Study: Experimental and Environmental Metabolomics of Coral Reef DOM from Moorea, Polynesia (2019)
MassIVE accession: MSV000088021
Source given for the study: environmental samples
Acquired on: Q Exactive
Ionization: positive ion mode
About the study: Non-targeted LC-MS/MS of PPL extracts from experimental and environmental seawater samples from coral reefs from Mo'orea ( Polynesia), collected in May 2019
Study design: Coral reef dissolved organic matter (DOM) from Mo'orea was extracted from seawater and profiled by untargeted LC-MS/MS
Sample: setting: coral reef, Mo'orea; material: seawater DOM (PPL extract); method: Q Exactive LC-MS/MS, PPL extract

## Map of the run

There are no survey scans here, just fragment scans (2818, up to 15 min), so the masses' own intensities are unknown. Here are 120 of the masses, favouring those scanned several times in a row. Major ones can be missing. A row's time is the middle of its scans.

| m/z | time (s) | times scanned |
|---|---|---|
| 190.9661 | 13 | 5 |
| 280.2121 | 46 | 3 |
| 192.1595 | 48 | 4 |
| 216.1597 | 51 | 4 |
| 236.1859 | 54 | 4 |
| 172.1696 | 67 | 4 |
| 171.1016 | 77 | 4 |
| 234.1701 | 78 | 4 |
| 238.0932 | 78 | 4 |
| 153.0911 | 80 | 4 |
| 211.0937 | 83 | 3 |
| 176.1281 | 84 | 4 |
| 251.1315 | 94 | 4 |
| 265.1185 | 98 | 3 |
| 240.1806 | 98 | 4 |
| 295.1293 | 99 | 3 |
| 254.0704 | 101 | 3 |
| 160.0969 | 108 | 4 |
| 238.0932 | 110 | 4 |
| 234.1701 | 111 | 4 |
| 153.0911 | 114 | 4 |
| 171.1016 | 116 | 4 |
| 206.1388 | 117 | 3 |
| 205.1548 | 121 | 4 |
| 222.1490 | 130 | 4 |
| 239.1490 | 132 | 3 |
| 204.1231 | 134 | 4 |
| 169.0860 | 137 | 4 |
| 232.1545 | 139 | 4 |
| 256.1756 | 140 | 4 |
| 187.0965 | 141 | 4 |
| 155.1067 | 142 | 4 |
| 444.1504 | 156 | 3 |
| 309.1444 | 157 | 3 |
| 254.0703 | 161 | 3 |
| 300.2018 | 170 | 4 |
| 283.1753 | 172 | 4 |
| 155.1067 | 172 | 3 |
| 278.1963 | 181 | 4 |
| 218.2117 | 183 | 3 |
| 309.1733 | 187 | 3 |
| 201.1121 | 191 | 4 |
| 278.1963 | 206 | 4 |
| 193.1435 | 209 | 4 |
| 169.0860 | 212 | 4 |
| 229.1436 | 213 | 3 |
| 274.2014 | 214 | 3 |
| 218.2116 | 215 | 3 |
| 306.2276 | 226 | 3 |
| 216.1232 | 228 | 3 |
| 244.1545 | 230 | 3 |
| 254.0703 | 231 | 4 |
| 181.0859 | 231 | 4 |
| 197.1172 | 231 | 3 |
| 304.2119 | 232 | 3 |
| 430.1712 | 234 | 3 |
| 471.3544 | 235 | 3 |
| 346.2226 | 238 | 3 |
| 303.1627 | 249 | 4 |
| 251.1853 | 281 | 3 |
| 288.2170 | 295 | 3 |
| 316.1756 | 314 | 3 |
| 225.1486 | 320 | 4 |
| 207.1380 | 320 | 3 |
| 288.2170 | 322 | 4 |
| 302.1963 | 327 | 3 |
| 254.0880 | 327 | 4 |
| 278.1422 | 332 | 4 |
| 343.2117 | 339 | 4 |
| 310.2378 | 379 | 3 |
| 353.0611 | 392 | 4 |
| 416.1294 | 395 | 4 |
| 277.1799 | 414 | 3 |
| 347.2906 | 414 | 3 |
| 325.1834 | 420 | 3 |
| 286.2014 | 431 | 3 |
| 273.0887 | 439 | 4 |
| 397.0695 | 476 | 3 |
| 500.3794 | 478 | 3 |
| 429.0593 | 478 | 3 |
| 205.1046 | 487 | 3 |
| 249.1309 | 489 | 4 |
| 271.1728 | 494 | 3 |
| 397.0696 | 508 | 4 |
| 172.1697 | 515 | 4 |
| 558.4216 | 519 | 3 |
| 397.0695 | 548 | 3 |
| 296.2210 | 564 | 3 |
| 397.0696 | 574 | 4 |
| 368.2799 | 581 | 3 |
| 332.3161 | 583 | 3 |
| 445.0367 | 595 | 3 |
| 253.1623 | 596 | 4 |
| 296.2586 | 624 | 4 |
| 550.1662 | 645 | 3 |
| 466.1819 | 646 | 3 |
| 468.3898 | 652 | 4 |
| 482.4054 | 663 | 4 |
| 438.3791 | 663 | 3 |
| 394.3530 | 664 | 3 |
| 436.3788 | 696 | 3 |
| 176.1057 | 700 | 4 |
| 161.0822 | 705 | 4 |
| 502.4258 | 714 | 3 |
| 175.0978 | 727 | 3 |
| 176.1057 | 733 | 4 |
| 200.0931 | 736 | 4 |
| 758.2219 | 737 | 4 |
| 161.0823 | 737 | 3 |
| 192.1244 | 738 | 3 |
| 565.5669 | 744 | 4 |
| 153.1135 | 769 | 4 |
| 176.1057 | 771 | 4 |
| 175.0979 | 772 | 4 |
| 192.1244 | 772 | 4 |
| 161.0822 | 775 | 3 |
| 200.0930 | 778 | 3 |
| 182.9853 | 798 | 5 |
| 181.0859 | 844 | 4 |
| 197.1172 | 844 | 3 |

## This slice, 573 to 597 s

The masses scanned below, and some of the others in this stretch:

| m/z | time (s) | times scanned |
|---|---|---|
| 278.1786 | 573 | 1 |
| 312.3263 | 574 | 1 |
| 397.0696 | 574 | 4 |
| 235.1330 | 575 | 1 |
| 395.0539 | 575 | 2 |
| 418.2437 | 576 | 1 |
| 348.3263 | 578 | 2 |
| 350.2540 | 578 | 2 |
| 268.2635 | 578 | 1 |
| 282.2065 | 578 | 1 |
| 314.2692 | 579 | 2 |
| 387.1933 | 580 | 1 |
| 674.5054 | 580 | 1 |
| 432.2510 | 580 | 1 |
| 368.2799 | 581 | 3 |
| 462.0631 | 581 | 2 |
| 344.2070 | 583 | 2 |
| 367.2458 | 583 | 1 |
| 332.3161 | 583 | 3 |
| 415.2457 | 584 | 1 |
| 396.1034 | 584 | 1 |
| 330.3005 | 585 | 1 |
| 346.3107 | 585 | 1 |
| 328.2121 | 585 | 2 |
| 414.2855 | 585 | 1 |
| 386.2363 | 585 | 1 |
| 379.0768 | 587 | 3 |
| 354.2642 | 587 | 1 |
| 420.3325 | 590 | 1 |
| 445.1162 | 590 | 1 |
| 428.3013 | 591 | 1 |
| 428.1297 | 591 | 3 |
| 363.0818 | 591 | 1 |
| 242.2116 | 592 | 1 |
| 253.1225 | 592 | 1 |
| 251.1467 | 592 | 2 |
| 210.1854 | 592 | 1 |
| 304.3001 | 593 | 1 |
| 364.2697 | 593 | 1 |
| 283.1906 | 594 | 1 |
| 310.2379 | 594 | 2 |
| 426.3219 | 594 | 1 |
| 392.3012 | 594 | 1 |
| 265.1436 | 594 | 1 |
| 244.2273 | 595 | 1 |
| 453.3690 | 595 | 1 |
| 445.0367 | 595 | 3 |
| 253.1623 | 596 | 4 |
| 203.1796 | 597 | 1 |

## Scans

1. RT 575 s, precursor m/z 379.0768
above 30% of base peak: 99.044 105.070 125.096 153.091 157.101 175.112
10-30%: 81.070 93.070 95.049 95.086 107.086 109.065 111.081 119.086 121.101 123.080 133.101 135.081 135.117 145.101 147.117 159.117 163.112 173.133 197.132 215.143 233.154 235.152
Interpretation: Low-mass fragments fit 173.133 C13H17+, 163.112 C11H15O+, 159.117 C12H15+, 157.101 C12H13+, 153.091 C9H13O2+, 147.117 C11H15+, 145.101 C11H13+, 135.117 C10H15+, 135.081 C9H11O+, 133.101 C10H13+, 125.096 C8H13O+, 119.086 C9H11+, 111.081 C7H11O+, 109.065 C7H9O+, 107.086 C8H11+, 105.070 C8H9+, 99.044 C5H7O2+, 95.086 C7H11+, 95.049 C6H7O+, 93.070 C7H9+, 81.070 C6H9+. Tentative formulas, best first: C19H20ClO4S+ 0.11; C16H15N2O9+ 0.10.

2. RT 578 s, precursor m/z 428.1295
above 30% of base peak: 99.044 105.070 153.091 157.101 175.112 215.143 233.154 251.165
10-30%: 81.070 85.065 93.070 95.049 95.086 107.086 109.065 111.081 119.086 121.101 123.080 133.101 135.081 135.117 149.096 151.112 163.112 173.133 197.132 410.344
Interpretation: Low-mass fragments fit 173.133 C13H17+, 163.112 C11H15O+, 157.101 C12H13+, 153.091 C9H13O2+, 151.112 C10H15O+, 149.096 C10H13O+, 135.117 C10H15+, 135.081 C9H11O+, 133.101 C10H13+, 119.086 C9H11+, 111.081 C7H11O+, 109.065 C7H9O+, 107.086 C8H11+, 105.070 C8H9+, 99.044 C5H7O2+, 95.086 C7H11+, 95.049 C6H7O+, 93.070 C7H9+, 85.065 C5H9O+, 81.070 C6H9+. Tentative formulas, best first: C17H22N3O10+ 0.20; C13H28NNaO11P+ 0.09.

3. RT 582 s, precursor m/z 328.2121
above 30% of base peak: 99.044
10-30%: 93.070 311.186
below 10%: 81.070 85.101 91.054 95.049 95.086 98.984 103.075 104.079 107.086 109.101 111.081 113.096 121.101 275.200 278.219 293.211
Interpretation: Ion C17H30NO5+, likely [M+NH4]+ of C17H26O5; structure open.
Peak assignments:
  311.186: C17H27O5+
  103.075: C5H11O2+
  99.044: C5H7O2+
  93.070: C7H9+

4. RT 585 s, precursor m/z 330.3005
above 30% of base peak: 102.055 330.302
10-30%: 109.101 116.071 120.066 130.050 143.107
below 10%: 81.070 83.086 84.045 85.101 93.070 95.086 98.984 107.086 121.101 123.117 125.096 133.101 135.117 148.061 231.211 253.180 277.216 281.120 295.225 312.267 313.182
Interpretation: Tentatively CCCCCCCCCCCCCCCNC(C(=O)O)C(C)O or a related isomer (C19H39NO3, [M+H]+).
Peak assignments:
  330.302: precursor
  231.211: C17H27+
  143.107: C8H15O2+
  135.117: C10H15+
  133.101: C10H13+
  125.096: C8H13O+
  123.117: C9H15+
  120.066: C4H10NO3+
  116.071: C5H10NO2+
  109.101: C8H13+
  107.086: C8H11+
  102.055: C4H8NO2+
  95.086: C7H11+
  93.070: C7H9+
  85.101: C6H13+
  84.045: C4H6NO+
  83.086: C6H11+
  81.070: C6H9+

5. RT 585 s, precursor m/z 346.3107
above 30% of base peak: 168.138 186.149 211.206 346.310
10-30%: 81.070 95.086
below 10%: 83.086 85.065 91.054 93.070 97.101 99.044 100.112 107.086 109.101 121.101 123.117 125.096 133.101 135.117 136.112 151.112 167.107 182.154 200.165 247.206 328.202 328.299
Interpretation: Ion C23H40NO+, likely [M+H]+ of C23H39NO; structure open.
Peak assignments:
  346.310: precursor
  211.206: C14H27O+
  182.154: C11H20NO+
  168.138: C10H18NO+
  136.112: C9H14N+
  133.101: C10H13+
  123.117: C9H15+
  109.101: C8H13+
  107.086: C8H11+
  100.112: C6H14N+
  97.101: C7H13+
  95.086: C7H11+
  93.070: C7H9+
  91.054: C7H7+
  81.070: C6H9+

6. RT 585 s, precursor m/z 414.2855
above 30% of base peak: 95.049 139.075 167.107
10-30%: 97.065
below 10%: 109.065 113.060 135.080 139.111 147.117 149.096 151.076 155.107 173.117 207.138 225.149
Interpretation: Ion C22H40NO6+, likely [M+NH4]+ of C22H36O6; structure open.
Peak assignments:
  225.149: C13H21O3+
  207.138: C13H19O2+
  173.117: C9H17O3+
  167.107: C10H15O2+
  149.096: C10H13O+
  139.075: C8H11O2+
  135.080: C9H11O+
  97.065: C6H9O+
  95.049: C6H7O+

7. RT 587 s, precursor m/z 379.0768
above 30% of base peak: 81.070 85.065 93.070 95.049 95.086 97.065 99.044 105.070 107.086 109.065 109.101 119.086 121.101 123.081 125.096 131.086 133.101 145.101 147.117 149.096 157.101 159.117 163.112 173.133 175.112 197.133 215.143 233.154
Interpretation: Low-mass fragments fit 173.133 C13H17+, 163.112 C11H15O+, 159.117 C12H15+, 157.101 C12H13+, 149.096 C10H13O+, 147.117 C11H15+, 145.101 C11H13+, 133.101 C10H13+, 131.086 C10H11+, 125.096 C8H13O+, 119.086 C9H11+, 109.101 C8H13+, 109.065 C7H9O+, 107.086 C8H11+, 105.070 C8H9+, 99.044 C5H7O2+, 97.065 C6H9O+, 95.086 C7H11+, 95.049 C6H7O+, 93.070 C7H9+, 85.065 C5H9O+, 81.070 C6H9+.

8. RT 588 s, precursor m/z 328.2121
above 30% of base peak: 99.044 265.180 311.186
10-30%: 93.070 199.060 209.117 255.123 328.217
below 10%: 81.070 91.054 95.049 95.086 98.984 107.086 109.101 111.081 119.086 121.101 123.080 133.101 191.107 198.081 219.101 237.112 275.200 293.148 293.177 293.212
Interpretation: Ion C17H30NO5+, likely [M+NH4]+ of C17H26O5; structure open.
Peak assignments:
  311.186: C17H27O5+
  265.180: C16H25O3+
  255.123: C13H19O5+
  209.117: C12H17O3+
  199.060: C9H11O5+
  119.086: C9H11+
  111.081: C7H11O+
  109.101: C8H13+
  99.044: C5H7O2+
  95.086: C7H11+
  93.070: C7H9+
  91.054: C7H7+
  81.070: C6H9+

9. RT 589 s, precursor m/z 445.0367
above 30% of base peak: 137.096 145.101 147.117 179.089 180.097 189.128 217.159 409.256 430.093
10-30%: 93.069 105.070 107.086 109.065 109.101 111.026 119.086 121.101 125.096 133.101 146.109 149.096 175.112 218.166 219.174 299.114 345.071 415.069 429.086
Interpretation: Low-mass fragments fit 149.096 C10H13O+, 147.117 C11H15+, 145.101 C11H13+, 137.096 C9H13O+, 133.101 C10H13+, 125.096 C8H13O+, 119.086 C9H11+, 109.101 C8H13+, 109.065 C7H9O+, 107.086 C8H11+, 105.070 C8H9+.

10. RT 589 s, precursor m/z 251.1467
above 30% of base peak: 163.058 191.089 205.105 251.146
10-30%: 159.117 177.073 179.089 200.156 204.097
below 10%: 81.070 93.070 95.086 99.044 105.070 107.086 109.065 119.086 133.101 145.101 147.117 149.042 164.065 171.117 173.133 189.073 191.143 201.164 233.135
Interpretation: Best ion formula, uncertain: C15H23OS+.
Peak assignments:
  251.146: precursor
  233.135: C15H21S+
  205.105: C13H17S+
  204.097: C13H16S+•
  201.164: C15H21+
  200.156: C15H20+•
  191.143: C13H19O+
  191.089: C12H15S+
  189.073: C12H13S+
  179.089: C11H15S+
  177.073: C11H13S+
  173.133: C13H17+
  171.117: C13H15+
  164.065: C10H12S+•
  163.058: C10H11S+
  159.117: C12H15+
  149.042: C9H9S+
  147.117: C11H15+
  145.101: C11H13+
  133.101: C10H13+
  119.086: C9H11+
  109.065: C7H9O+
  107.086: C8H11+
  105.070: C8H9+
  95.086: C7H11+
  93.070: C7H9+
  81.070: C6H9+

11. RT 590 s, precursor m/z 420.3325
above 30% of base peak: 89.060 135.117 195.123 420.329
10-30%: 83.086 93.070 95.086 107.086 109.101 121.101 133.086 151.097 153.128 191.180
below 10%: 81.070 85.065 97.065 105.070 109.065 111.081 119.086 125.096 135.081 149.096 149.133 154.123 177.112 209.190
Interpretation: Ion C22H46NO6+, likely [M+NH4]+ of C22H42O6; structure open.
Peak assignments:
  420.329: precursor
  209.190: C14H25O+
  195.123: C8H19O5+
  191.180: C14H23+
  154.123: C9H16NO+
  153.128: C10H17O+
  151.097: C6H15O4+
  149.133: C11H17+
  149.096: C10H13O+
  135.117: C10H15+
  135.081: C9H11O+
  125.096: C8H13O+
  119.086: C9H11+
  111.081: C7H11O+
  109.101: C8H13+
  109.065: C7H9O+
  107.086: C8H11+
  105.070: C8H9+
  97.065: C6H9O+
  95.086: C7H11+
  93.070: C7H9+
  85.065: C5H9O+
  83.086: C6H11+
  81.070: C6H9+

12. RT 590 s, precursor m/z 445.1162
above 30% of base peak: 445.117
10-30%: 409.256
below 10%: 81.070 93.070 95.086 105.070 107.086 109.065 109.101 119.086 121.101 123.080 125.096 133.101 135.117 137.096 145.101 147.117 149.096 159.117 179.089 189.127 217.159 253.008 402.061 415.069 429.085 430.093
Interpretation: Low-mass fragments fit 109.101 C8H13+, 107.086 C8H11+.

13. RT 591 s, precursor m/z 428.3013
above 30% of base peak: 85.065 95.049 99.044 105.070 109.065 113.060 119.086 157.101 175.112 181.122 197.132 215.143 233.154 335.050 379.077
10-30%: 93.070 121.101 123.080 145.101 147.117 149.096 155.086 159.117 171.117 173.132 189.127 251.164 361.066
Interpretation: Best ion formula, uncertain: C23H42NO6+.
Peak assignments:
  251.164: C15H23O3+
  233.154: C15H21O2+
  215.143: C15H19O+
  197.132: C15H17+
  189.127: C13H17O+
  181.122: C11H17O2+
  175.112: C12H15O+
  173.132: C13H17+
  171.117: C13H15+
  159.117: C12H15+
  157.101: C12H13+
  155.086: C12H11+
  149.096: C10H13O+
  147.117: C11H15+
  145.101: C11H13+
  119.086: C9H11+
  113.060: C6H9O2+
  109.065: C7H9O+
  105.070: C8H9+
  99.044: C5H7O2+
  95.049: C6H7O+
  93.070: C7H9+
  85.065: C5H9O+

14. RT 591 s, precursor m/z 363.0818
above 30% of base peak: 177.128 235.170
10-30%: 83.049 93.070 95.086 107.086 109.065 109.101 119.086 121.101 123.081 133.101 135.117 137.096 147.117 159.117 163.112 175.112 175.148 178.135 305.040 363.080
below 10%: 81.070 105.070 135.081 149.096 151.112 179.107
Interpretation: Low-mass fragments fit 159.117 C12H15+, 151.112 C10H15O+, 149.096 C10H13O+, 147.117 C11H15+, 137.096 C9H13O+, 135.117 C10H15+, 135.081 C9H11O+, 133.101 C10H13+, 119.086 C9H11+, 109.101 C8H13+, 109.065 C7H9O+, 107.086 C8H11+, 105.070 C8H9+, 95.086 C7H11+, 93.070 C7H9+, 83.049 C5H7O+, 81.070 C6H9+.

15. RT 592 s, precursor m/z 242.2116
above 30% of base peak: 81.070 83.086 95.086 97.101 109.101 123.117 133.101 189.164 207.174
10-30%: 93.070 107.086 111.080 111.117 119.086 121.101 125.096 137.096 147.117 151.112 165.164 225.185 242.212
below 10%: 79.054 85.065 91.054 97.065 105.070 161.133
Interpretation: The ion is C14H28NO2+.
Peak assignments:
  242.212: precursor
  225.185: C14H25O2+
  207.174: C14H23O+
  189.164: C14H21+
  165.164: C12H21+
  161.133: C12H17+
  147.117: C11H15+
  133.101: C10H13+
  125.096: C8H13O+
  123.117: C9H15+
  119.086: C9H11+
  111.117: C8H15+
  111.080: C7H11O+
  109.101: C8H13+
  107.086: C8H11+
  105.070: C8H9+
  97.101: C7H13+
  97.065: C6H9O+
  95.086: C7H11+
  93.070: C7H9+
  91.054: C7H7+
  85.065: C5H9O+
  83.086: C6H11+
  81.070: C6H9+
  79.054: C6H7+

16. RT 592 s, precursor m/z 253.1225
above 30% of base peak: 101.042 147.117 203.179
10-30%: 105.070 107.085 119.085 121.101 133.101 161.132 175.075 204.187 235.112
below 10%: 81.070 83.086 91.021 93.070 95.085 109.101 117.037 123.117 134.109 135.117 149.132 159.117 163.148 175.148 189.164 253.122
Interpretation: Ion C17H17O2+, likely [M+H]+ of C17H16O2; structure open.

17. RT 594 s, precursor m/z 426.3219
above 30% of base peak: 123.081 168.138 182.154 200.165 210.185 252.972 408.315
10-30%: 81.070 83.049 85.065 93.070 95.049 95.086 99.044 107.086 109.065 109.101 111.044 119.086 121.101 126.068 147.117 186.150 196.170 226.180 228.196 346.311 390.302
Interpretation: The ion is C24H44NO5+.
Peak assignments:
  346.311: C23H40NO+
  228.196: C13H26NO2+
  226.180: C13H24NO2+
  210.185: C13H24NO+
  200.165: C11H22NO2+
  196.170: C12H22NO+
  186.150: C10H20NO2+
  182.154: C11H20NO+
  168.138: C10H18NO+
  147.117: C11H15+
  119.086: C9H11+
  111.044: C6H7O2+
  109.101: C8H13+
  109.065: C7H9O+
  107.086: C8H11+
  99.044: C5H7O2+
  95.086: C7H11+
  95.049: C6H7O+
  93.070: C7H9+
  85.065: C5H9O+
  83.049: C5H7O+
  81.070: C6H9+

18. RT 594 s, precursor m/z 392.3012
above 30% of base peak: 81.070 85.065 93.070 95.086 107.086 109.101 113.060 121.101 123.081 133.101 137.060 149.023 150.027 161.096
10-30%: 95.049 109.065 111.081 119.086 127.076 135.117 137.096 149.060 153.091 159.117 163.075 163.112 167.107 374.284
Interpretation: Low-mass fragments fit 167.107 C10H15O2+, 163.112 C11H15O+, 159.117 C12H15+, 153.091 C9H13O2+, 137.096 C9H13O+, 137.060 C8H9O2+, 135.117 C10H15+, 133.101 C10H13+, 127.076 C7H11O2+, 119.086 C9H11+, 113.060 C6H9O2+, 111.081 C7H11O+, 109.101 C8H13+, 109.065 C7H9O+, 107.086 C8H11+, 95.086 C7H11+, 95.049 C6H7O+, 93.070 C7H9+, 85.065 C5H9O+, 81.070 C6H9+.

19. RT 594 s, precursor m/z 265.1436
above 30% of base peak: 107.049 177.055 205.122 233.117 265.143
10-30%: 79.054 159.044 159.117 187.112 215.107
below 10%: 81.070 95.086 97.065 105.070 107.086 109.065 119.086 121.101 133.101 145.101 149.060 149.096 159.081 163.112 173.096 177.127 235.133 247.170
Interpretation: The ion is C15H21O4+.
Peak assignments:
  265.143: precursor
  235.133: C14H19O3+
  233.117: C14H17O3+
  215.107: C14H15O2+
  205.122: C13H17O2+
  187.112: C13H15O+
  177.127: C12H17O+
  177.055: C10H9O3+
  173.096: C12H13O+
  163.112: C11H15O+
  159.117: C12H15+
  159.081: C11H11O+
  149.096: C10H13O+
  149.060: C9H9O2+
  145.101: C11H13+
  133.101: C10H13+
  119.086: C9H11+
  109.065: C7H9O+
  107.086: C8H11+
  107.049: C7H7O+
  105.070: C8H9+
  97.065: C6H9O+
  95.086: C7H11+
  81.070: C6H9+
  79.054: C6H7+

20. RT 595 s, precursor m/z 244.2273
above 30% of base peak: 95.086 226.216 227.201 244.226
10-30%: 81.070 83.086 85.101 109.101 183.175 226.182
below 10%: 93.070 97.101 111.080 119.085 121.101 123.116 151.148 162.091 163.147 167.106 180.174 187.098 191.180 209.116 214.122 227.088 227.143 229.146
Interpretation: Likely N-lauroylethanolamine, CCCCCCCCCCCC(=O)NCCO or a close isomer (C14H29NO2, [M+H]+).
Peak assignments:
  244.226: precursor
  227.201: C14H27O2+
  226.216: C14H28NO+
  191.180: C14H23+
  183.175: C12H23O+
  123.116: C9H15+
  119.085: C9H11+
  109.101: C8H13+
  97.101: C7H13+
  95.086: C7H11+
  85.101: C6H13+
  83.086: C6H11+
  81.070: C6H9+

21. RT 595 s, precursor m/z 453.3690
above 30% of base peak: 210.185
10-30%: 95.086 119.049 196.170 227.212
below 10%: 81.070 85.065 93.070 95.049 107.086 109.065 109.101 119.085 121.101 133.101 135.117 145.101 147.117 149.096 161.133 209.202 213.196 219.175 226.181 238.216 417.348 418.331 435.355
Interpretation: Best ion formula, uncertain: C26H49N2O4+. This scan alone may not settle the call.
Peak assignments:
  418.331: C26H44NO3+
  417.348: C26H45N2O2+
  238.216: C15H28NO+
  227.212: C13H27N2O+
  226.181: C13H24NO2+
  219.175: C15H23O+
  213.196: C12H25N2O+
  210.185: C13H24NO+
  209.202: C13H25N2+
  196.170: C12H22NO+
  161.133: C12H17+
  149.096: C10H13O+
  147.117: C11H15+
  145.101: C11H13+
  135.117: C10H15+
  133.101: C10H13+
  119.085: C9H11+
  119.049: C8H7O+
  109.101: C8H13+
  109.065: C7H9O+
  107.086: C8H11+
  95.086: C7H11+
  95.049: C6H7O+
  93.070: C7H9+
  85.065: C5H9O+
  81.070: C6H9+

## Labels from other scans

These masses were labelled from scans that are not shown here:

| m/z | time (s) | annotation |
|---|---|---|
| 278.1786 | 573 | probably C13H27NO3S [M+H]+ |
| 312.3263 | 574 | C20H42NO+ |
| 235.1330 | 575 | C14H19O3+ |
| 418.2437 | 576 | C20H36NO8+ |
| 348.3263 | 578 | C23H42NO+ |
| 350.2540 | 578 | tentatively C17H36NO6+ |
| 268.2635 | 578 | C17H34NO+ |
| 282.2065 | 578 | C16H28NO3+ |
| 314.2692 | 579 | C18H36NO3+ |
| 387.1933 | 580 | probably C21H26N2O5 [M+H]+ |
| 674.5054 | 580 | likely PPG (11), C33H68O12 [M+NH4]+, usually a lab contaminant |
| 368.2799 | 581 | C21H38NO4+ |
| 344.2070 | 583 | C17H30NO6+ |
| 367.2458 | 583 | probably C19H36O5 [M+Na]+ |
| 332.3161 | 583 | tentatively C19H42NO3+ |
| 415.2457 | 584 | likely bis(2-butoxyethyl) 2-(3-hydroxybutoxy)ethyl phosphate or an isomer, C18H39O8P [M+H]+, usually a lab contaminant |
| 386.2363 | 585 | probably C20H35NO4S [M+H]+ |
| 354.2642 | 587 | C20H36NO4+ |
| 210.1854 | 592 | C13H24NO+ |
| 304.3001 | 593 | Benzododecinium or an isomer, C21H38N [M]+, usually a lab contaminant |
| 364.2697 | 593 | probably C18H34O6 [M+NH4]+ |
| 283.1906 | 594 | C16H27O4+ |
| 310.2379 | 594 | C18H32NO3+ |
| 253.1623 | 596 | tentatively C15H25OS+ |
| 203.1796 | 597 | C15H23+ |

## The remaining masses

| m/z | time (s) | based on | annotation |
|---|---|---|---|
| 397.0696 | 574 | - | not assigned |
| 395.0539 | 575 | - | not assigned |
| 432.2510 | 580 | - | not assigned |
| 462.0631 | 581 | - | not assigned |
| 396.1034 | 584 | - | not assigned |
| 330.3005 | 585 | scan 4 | tentatively CCCCCCCCCCCCCCCNC(C(=O)O)C(C)O or an isomer, C19H39NO3 [M+H]+ |
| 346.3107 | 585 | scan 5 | probably C23H39NO [M+H]+ |
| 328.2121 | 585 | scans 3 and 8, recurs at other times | probably C17H26O5 [M+NH4]+ (perhaps background, or a peak's tail) |
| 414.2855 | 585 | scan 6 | probably C22H36O6 [M+NH4]+ |
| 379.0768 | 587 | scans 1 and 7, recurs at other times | not assigned (perhaps background, or a peak's tail) |
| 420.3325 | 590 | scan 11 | probably C22H42O6 [M+NH4]+ |
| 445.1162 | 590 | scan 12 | not assigned |
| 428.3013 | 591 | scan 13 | tentatively C23H42NO6+ |
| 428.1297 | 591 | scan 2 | not assigned |
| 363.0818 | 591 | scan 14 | not assigned |
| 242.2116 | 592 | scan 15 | C14H28NO2+ |
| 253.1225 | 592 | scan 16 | probably C17H16O2 [M+H]+ |
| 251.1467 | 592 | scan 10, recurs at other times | tentatively C15H23OS+ (perhaps background, or a peak's tail) |
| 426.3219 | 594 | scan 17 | C24H44NO5+ |
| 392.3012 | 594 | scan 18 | not assigned |
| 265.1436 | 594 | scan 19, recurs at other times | C15H21O4+ (perhaps background, or a peak's tail) |
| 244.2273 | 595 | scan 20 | likely N-lauroylethanolamine or an isomer, C14H29NO2 [M+H]+ |
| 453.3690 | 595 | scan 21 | tentatively C26H49N2O4+ |
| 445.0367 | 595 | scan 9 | not assigned |